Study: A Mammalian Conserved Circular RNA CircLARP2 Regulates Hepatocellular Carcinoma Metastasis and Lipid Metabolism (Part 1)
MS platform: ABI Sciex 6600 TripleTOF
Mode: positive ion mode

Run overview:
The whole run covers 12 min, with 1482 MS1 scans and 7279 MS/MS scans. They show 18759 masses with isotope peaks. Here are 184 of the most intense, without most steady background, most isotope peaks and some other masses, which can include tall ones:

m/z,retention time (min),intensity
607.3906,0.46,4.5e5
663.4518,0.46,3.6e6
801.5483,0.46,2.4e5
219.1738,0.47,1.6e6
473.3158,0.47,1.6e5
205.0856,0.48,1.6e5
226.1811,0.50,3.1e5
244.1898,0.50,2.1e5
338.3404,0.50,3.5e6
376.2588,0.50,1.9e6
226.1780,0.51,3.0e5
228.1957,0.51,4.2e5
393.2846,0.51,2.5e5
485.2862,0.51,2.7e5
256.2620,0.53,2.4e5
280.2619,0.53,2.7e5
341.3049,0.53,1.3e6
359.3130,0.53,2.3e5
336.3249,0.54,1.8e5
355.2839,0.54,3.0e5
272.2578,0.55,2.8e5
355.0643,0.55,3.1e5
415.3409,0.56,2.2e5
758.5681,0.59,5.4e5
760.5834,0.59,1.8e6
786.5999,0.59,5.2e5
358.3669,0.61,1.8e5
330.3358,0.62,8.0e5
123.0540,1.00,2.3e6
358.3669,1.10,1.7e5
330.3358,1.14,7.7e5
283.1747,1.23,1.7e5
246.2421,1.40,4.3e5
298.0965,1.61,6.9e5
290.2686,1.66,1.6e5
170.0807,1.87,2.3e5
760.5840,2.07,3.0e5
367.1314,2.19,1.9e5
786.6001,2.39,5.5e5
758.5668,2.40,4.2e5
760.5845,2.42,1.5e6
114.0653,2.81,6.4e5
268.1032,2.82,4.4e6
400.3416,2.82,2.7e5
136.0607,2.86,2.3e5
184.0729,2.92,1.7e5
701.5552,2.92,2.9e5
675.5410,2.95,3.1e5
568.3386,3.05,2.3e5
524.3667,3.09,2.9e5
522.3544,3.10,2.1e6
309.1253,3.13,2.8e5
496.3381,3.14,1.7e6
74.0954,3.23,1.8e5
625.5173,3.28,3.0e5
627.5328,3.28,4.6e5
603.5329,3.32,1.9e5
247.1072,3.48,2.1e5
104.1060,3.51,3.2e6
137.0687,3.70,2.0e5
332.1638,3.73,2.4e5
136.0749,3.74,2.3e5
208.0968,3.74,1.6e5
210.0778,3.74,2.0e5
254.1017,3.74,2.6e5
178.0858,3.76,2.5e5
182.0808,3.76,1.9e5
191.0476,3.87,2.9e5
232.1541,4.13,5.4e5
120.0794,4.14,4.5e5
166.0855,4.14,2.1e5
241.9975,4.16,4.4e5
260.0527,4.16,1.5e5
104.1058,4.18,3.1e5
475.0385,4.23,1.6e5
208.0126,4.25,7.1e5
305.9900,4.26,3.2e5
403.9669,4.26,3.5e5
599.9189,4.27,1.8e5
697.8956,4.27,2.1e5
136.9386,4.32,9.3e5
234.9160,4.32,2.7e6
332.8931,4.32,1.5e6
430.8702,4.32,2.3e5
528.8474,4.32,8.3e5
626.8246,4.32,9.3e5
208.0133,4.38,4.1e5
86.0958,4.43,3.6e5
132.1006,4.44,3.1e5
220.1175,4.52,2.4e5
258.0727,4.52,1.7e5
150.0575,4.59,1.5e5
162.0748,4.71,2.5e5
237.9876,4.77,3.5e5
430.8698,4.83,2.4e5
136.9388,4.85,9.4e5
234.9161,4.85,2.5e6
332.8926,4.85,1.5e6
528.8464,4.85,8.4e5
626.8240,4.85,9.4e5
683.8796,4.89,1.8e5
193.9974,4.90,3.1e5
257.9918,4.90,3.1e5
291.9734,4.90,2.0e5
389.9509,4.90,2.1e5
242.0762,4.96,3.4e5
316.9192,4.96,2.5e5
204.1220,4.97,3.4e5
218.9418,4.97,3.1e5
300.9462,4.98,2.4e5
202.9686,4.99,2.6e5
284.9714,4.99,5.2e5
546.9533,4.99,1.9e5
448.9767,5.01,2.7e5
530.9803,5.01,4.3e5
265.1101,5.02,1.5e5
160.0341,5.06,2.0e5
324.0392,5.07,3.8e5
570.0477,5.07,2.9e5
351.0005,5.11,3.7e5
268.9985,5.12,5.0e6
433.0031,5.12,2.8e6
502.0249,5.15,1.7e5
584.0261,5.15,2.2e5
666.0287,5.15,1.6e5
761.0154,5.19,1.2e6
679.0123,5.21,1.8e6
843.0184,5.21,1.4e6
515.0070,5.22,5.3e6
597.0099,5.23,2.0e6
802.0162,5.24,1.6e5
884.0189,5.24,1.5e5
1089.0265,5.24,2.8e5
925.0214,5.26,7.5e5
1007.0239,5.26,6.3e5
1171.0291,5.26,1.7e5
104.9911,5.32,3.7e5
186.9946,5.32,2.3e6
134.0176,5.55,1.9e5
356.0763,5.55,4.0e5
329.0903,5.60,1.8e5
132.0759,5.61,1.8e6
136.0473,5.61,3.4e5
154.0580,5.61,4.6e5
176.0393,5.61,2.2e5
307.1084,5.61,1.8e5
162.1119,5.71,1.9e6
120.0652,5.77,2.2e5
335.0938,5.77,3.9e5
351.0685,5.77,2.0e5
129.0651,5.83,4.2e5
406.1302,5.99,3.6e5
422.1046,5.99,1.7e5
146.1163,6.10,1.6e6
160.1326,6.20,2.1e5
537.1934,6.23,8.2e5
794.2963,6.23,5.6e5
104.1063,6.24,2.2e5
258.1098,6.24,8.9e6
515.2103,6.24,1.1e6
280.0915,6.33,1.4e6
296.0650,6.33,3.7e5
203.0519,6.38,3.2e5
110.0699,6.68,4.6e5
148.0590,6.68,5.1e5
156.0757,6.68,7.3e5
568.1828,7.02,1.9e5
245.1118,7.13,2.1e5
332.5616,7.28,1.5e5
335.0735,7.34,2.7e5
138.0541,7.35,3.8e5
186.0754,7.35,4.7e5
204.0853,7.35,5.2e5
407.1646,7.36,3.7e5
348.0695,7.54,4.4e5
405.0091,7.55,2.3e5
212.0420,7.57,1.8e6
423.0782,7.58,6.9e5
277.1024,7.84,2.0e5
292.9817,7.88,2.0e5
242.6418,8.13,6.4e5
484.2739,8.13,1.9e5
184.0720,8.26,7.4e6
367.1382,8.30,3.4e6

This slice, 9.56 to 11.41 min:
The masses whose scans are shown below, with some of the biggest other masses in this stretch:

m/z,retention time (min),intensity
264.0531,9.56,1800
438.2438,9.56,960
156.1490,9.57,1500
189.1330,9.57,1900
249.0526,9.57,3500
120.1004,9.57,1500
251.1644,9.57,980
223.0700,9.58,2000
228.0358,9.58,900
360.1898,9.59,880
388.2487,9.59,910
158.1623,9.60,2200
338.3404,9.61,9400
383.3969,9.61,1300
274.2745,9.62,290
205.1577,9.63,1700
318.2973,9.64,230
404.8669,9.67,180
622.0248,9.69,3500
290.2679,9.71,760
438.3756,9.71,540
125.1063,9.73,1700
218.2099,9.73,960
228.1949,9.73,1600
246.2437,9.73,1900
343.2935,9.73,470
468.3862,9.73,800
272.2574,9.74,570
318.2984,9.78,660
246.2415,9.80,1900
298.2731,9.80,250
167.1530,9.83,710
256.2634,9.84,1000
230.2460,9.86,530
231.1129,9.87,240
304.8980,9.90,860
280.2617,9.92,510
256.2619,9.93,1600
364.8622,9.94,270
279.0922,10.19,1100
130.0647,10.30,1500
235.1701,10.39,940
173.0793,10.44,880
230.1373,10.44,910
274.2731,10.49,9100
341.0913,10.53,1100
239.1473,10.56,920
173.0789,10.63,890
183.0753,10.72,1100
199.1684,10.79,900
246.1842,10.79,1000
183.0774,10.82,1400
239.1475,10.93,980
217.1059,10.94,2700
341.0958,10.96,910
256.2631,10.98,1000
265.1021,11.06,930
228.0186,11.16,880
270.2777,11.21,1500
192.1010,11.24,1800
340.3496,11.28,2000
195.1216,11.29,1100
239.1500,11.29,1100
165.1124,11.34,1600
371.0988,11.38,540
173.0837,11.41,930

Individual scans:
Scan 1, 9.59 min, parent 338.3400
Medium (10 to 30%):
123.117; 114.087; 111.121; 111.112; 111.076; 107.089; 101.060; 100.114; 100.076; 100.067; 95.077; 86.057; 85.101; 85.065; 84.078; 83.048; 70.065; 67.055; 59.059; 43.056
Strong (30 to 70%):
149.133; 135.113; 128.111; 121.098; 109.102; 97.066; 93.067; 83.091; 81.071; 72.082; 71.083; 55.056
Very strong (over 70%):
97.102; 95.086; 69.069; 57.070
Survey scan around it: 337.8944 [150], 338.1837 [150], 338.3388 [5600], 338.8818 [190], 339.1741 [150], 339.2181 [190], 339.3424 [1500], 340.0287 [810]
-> Likely the lipid FA 22:1 amide (C22H43NO, [M+H]+). Confidence 0.87.
Annotated peaks: 57.070 C4H9+ | 67.055 C5H7+ | 69.069 C5H9+ | 70.065 C4H8N+ | 72.082 C4H10N+ | 81.071 C6H9+ | 83.048 C5H7O+ | 85.065 C5H9O+ | 85.101 C6H13+ | 95.086 C7H11+ | 97.066 C6H9O+ | 97.102 C7H13+ | 100.076 C5H10NO+ | 109.102 C8H13+ | 123.117 C9H15+ | 149.133 C11H17+

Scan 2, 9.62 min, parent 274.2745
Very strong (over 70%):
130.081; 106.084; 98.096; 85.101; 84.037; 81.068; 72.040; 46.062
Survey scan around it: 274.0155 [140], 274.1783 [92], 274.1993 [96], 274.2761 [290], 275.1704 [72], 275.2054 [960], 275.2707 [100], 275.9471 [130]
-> Ion formula C16H36NO2+; adduct and structure open. A better scan would help confirm this. Much of the strong signal is not assigned to this ion. The spectrum may be mixed.

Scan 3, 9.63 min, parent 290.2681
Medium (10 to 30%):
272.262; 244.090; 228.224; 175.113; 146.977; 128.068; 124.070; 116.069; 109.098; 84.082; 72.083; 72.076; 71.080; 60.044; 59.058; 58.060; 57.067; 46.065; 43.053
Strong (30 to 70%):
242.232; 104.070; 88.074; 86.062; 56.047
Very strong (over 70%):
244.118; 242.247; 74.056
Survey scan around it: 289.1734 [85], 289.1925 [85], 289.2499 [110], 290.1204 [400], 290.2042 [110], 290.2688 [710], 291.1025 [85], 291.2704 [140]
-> Fragments with one fitting formula: 104.070 C4H10NO2+, 84.082 C5H10N+, 60.044 C2H6NO+, 46.065 C2H8N+. Commonly read as 84.082 (lysine or pipecolate immonium), though other structures fit.

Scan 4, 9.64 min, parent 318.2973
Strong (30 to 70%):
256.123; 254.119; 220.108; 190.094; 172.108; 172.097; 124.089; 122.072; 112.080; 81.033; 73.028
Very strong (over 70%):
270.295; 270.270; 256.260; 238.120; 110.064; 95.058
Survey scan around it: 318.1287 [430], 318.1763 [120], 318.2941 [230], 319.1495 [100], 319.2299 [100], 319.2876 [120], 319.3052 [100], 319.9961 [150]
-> Tentative composition C18H40NO3+. A better scan would help confirm this. Much of the strong signal is not assigned to this ion. The spectrum may be mixed.

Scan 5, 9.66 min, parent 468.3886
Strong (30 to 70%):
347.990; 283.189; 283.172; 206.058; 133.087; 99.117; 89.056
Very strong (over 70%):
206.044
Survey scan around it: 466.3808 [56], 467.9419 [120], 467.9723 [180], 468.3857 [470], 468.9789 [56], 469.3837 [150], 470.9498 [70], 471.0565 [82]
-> Tentative composition C24H54NO7+. The spectrum may be mixed.

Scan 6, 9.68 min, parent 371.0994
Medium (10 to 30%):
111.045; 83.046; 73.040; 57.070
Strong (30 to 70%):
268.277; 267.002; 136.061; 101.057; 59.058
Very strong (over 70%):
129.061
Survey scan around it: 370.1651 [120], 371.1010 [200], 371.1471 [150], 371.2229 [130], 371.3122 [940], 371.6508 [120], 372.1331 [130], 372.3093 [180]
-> Fragments with one fitting formula: 111.045 C6H7O2+, 73.040 C2H5N2O+, 57.070 C4H9+. The spectrum may be mixed.

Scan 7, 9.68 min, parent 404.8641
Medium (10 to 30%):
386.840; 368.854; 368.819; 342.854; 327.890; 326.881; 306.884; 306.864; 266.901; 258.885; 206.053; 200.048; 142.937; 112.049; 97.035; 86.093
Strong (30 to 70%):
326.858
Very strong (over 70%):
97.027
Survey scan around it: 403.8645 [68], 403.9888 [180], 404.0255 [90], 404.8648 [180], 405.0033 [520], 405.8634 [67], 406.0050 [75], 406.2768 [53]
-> Reads as inorganic or metal-containing ion. Confidence 0.65. The spectrum may be mixed.

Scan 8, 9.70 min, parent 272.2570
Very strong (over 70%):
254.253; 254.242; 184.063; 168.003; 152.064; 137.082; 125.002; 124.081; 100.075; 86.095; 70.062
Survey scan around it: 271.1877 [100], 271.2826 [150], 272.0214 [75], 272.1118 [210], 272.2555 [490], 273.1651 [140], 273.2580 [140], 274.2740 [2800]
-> Tentative composition C16H34NO2+. Much of the strong signal is not assigned to this ion. The spectrum may be mixed.

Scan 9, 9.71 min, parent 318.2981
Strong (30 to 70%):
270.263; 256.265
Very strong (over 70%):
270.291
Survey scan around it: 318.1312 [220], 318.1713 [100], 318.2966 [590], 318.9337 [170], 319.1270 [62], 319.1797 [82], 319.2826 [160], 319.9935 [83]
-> Tentative composition C18H40NO3+. A better scan would help confirm this. The spectrum may be mixed.

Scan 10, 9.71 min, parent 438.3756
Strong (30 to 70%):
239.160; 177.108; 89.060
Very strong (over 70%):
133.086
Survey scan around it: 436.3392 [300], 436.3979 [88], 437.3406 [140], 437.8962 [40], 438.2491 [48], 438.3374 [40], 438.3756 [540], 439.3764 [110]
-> Tentative composition C23H52NO6+. Confidence 0.58.
Structure candidates for C23H48O6 [M+NH4]+, most likely first: 2-[2-[2-[2-(2-tridecoxyethoxy)ethoxy]ethoxy]ethoxy]ethanol, CCCCCCCCCCCCCOCCOCCOCCOCCOCCO 0.28 | none of these 0.72

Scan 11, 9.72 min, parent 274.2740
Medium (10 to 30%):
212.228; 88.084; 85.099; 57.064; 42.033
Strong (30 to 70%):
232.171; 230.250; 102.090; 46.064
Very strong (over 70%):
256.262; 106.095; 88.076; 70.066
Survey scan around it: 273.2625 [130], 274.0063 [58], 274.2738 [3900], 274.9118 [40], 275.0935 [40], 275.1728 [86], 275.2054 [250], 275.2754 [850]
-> Losses from the precursor: H2O to 256.262. Ranked ion formulas (unconfirmed): C16H36NO2+, score 0.85. Top candidate: [M+H]+ of C16H35NO2. Assuming C16H36NO2+: peaks explained: 256.262 C16H34NO+, 88.076 C4H10NO+, 70.066 C4H8N+, 46.064 C2H8N+, 42.033 C2H4N+. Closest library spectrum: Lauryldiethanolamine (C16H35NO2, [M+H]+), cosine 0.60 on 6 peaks; too weak to name it.

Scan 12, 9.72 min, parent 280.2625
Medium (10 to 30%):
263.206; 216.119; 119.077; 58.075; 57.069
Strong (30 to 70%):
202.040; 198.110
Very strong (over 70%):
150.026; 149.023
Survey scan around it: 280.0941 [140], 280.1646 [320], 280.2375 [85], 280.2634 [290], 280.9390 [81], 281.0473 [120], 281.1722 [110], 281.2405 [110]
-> Tentative composition C18H34NO+. The call may need more than this one scan. Much of the strong signal is not assigned to this ion. The spectrum may be mixed.

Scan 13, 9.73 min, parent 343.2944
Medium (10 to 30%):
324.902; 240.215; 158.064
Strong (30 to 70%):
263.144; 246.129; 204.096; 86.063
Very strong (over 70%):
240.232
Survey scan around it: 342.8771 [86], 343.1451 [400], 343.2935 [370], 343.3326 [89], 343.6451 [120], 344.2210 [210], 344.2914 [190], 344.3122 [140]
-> Tentative composition C19H39N2O3+. Much of the strong signal is not assigned to this ion. The spectrum may be mixed.

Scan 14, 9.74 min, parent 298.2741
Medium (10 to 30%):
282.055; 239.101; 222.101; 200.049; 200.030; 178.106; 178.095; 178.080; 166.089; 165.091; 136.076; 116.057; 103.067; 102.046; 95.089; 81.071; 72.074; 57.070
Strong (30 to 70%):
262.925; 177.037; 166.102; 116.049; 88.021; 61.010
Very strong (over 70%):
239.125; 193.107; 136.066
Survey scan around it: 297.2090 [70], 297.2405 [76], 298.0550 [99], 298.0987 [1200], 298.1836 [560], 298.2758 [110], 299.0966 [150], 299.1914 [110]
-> Tentative composition C18H36NO2+. Much of the strong signal is not assigned to this ion. The spectrum may be mixed.

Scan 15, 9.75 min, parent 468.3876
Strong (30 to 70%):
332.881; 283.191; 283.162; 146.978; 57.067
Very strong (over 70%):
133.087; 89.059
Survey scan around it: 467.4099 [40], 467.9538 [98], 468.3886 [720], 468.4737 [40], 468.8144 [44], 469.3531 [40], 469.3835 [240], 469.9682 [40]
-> Ion formula C24H54NO7+; adduct and structure open. A better scan would help confirm this.

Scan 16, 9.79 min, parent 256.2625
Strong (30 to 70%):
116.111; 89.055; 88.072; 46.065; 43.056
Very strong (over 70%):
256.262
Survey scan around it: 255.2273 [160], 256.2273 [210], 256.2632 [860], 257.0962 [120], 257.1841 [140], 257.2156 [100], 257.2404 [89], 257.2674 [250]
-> Ion formula C16H34NO+; adduct and structure open. Much of the strong signal is not assigned to this ion.

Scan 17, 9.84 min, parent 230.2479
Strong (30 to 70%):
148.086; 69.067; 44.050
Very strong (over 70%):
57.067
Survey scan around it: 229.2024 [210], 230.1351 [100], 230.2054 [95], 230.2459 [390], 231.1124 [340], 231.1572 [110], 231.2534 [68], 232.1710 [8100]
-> Tentative composition C14H32NO+.

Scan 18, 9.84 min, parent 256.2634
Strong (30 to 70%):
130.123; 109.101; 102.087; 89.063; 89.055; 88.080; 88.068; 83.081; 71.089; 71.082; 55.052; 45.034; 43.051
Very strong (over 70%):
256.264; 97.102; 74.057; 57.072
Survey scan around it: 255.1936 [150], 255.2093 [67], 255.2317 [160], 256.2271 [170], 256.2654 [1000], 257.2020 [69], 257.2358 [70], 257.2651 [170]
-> Ion formula C16H34NO+; adduct and structure open. Much of the strong signal is not assigned to this ion.

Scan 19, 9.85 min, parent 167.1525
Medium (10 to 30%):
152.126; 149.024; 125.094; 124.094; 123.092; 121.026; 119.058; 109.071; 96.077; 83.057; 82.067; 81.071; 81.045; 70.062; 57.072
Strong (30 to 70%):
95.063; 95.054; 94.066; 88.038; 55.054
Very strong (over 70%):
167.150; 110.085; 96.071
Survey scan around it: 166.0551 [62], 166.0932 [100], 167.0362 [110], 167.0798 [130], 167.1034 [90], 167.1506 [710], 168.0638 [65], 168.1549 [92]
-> Fragments with one fitting formula: 55.054 C4H7+.

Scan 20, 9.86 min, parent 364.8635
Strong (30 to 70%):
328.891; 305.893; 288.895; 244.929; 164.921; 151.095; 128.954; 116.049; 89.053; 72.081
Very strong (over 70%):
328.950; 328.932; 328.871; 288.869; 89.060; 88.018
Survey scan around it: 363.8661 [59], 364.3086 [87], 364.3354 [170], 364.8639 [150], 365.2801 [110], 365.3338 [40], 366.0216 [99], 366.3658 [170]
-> Reads as inorganic or metal-containing ion. Confidence 0.65. The spectrum may be mixed.

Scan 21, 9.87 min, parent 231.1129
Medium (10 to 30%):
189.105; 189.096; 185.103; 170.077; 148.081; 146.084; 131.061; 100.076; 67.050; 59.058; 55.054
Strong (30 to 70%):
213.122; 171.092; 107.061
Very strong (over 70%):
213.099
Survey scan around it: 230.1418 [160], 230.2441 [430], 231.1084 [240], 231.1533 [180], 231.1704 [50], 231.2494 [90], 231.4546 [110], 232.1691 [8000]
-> Losses from the precursor: C2H4O2 to 171.092. Fragments with one fitting formula: 100.076 C5H10NO+, 55.054 C4H7+.

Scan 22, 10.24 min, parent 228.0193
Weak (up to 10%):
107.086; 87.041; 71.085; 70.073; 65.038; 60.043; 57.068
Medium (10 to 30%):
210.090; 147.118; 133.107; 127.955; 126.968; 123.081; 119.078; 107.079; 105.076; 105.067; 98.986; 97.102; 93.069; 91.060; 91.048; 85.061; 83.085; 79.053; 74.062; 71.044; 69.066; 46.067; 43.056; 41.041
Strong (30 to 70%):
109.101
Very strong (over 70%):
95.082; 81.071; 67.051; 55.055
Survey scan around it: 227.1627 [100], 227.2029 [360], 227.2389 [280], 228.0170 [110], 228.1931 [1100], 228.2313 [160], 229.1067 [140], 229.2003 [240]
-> No confident match or formula. The spectrum may be mixed.

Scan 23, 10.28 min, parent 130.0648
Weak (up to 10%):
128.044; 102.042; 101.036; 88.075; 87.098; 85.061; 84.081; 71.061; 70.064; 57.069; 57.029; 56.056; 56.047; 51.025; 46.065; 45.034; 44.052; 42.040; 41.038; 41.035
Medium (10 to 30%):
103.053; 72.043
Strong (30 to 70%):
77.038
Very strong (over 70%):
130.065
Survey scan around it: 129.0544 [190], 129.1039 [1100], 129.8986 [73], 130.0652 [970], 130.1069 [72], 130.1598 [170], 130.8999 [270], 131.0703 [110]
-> Ion formula C9H8N+; adduct and structure open. Confidence 1.00.
Annotated peaks: 41.038 C3H5+ loss of C6H3N | 77.038 C6H5+ loss of C3H3N | 103.053 C8H7+ loss of HCN | 130.065 C9H8N+ (precursor)

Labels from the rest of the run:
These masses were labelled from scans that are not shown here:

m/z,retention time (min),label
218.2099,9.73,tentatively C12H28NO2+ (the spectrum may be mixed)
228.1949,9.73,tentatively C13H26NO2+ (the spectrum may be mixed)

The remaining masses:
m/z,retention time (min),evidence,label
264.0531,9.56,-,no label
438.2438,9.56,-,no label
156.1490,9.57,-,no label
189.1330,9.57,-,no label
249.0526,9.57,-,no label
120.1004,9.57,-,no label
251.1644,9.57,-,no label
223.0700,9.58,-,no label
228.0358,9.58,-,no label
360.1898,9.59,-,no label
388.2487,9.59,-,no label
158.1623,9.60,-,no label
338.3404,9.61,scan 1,"likely FA 22:1 amide, C22H43NO [M+H]+, usually a lab contaminant"
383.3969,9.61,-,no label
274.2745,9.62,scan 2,probably C16H36NO2+ (the spectrum may be mixed)
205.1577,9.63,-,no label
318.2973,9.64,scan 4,tentatively C18H40NO3+ (the spectrum may be mixed)
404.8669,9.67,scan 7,probably an inorganic or metal-containing ion
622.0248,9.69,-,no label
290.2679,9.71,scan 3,no label
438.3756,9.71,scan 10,tentatively C23H52NO6+
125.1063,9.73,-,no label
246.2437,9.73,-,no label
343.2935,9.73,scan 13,tentatively C19H39N2O3+ (the spectrum may be mixed)
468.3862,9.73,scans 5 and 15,tentatively C24H54NO7+ (the spectrum may be mixed)
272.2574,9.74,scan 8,tentatively C16H34NO2+ (the spectrum may be mixed)
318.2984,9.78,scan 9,tentatively C18H40NO3+ (the spectrum may be mixed)
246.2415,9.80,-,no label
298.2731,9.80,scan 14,tentatively C18H36NO2+ (the spectrum may be mixed)
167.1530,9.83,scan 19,no label
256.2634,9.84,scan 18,probably C16H34NO+ (the spectrum may be mixed)
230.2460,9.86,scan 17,tentatively C14H32NO+
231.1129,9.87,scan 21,no label
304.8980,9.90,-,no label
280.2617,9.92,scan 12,tentatively C18H34NO+ (the spectrum may be mixed)
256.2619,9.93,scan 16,probably C16H34NO+ (the spectrum may be mixed)
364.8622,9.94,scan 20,probably an inorganic or metal-containing ion
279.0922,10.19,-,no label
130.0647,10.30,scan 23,C9H8N+
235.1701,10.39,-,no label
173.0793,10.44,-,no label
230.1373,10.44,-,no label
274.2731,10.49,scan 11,no label
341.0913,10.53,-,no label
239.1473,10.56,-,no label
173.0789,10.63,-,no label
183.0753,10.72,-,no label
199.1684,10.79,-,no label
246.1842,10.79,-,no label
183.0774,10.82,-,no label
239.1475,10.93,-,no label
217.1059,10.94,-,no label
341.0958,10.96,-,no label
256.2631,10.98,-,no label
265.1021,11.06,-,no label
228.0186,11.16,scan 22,no label
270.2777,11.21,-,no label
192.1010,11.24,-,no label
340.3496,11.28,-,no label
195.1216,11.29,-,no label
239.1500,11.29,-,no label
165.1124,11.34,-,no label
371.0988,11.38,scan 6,no label
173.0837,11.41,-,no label